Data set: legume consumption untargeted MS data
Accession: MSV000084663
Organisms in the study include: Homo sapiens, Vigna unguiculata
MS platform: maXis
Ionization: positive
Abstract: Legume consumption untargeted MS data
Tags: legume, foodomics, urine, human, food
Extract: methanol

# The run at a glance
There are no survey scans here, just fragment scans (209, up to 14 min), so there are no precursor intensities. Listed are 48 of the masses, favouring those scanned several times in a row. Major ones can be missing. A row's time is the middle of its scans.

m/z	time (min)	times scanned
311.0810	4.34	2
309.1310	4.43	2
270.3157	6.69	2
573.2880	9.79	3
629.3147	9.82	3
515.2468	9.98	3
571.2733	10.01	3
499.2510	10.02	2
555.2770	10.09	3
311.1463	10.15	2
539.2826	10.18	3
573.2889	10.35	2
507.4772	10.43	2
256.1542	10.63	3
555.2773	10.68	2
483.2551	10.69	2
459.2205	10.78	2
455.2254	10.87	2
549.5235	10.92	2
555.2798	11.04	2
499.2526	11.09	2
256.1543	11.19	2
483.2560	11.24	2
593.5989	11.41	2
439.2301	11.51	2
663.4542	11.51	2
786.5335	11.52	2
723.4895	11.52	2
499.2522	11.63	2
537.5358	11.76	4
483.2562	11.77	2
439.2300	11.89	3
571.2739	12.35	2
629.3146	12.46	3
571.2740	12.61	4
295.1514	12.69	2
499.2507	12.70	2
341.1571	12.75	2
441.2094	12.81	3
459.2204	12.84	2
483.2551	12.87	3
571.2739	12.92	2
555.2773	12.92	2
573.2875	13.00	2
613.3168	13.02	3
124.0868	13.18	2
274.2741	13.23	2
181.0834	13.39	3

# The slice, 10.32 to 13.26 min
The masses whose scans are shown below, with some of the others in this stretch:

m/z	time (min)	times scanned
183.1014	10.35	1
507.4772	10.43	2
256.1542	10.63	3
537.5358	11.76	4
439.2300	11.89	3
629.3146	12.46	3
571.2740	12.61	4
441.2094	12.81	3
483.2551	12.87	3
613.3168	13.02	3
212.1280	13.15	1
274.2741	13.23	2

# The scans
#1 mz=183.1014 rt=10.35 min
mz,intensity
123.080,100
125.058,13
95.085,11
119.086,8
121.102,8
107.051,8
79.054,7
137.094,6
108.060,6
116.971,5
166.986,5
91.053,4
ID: Composition C10H15O3+; not identified further.
Peak assignments: 79.054 C6H7+; 95.085 C7H11+; 107.051 C7H7O+; 119.086 C9H11+

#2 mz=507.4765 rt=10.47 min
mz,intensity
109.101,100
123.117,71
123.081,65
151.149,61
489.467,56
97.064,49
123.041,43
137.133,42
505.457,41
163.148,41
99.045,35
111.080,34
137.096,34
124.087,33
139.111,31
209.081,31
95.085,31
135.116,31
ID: Formula only (level 4): C33H62O3, [M+H]+.
Peak assignments: 95.085 C7H11+; 97.064 C6H9O+; 99.045 C5H7O2+; 109.101 C8H13+; 111.080 C7H11O+; 137.133 C10H17+; 151.149 C11H19+; 163.148 C12H19+; 489.467 C33H61O2+

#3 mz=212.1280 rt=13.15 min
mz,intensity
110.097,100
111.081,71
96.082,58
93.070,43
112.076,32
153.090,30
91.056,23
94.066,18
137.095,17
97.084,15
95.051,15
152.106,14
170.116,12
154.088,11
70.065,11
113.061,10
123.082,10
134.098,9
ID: Composition C11H18NO3+; not identified further.
Peak assignments: 70.065 C4H8N+; 91.056 C7H7+; 93.070 C7H9+; 94.066 C6H8N+; 95.051 C6H7O+; 96.082 C6H10N+; 110.097 C7H12N+; 111.081 C7H11O+; 112.076 C6H10NO+; 113.061 C6H9O2+; 134.098 C9H12N+; 154.088 C8H12NO2+

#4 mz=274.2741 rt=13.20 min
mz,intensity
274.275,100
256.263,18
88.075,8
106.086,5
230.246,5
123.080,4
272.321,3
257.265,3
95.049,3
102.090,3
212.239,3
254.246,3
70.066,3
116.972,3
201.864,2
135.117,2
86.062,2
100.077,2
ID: Composition C16H36NO2+; not identified further.
Peak assignments: 135.117 C10H15+; 212.239 C14H30N+; 256.263 C16H34NO+; 274.275 C16H36NO2+ (precursor)

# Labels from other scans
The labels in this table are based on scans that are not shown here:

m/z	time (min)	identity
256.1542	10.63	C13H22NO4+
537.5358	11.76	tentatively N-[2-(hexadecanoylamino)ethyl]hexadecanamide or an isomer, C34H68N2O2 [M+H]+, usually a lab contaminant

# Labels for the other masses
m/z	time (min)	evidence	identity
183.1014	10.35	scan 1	C10H15O3+
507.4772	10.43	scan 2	probably C33H62O3 [M+H]+
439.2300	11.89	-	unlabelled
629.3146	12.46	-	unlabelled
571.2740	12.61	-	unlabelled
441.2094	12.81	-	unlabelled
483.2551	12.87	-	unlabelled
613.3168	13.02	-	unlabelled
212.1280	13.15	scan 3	C11H18NO3+
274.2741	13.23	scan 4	C16H36NO2+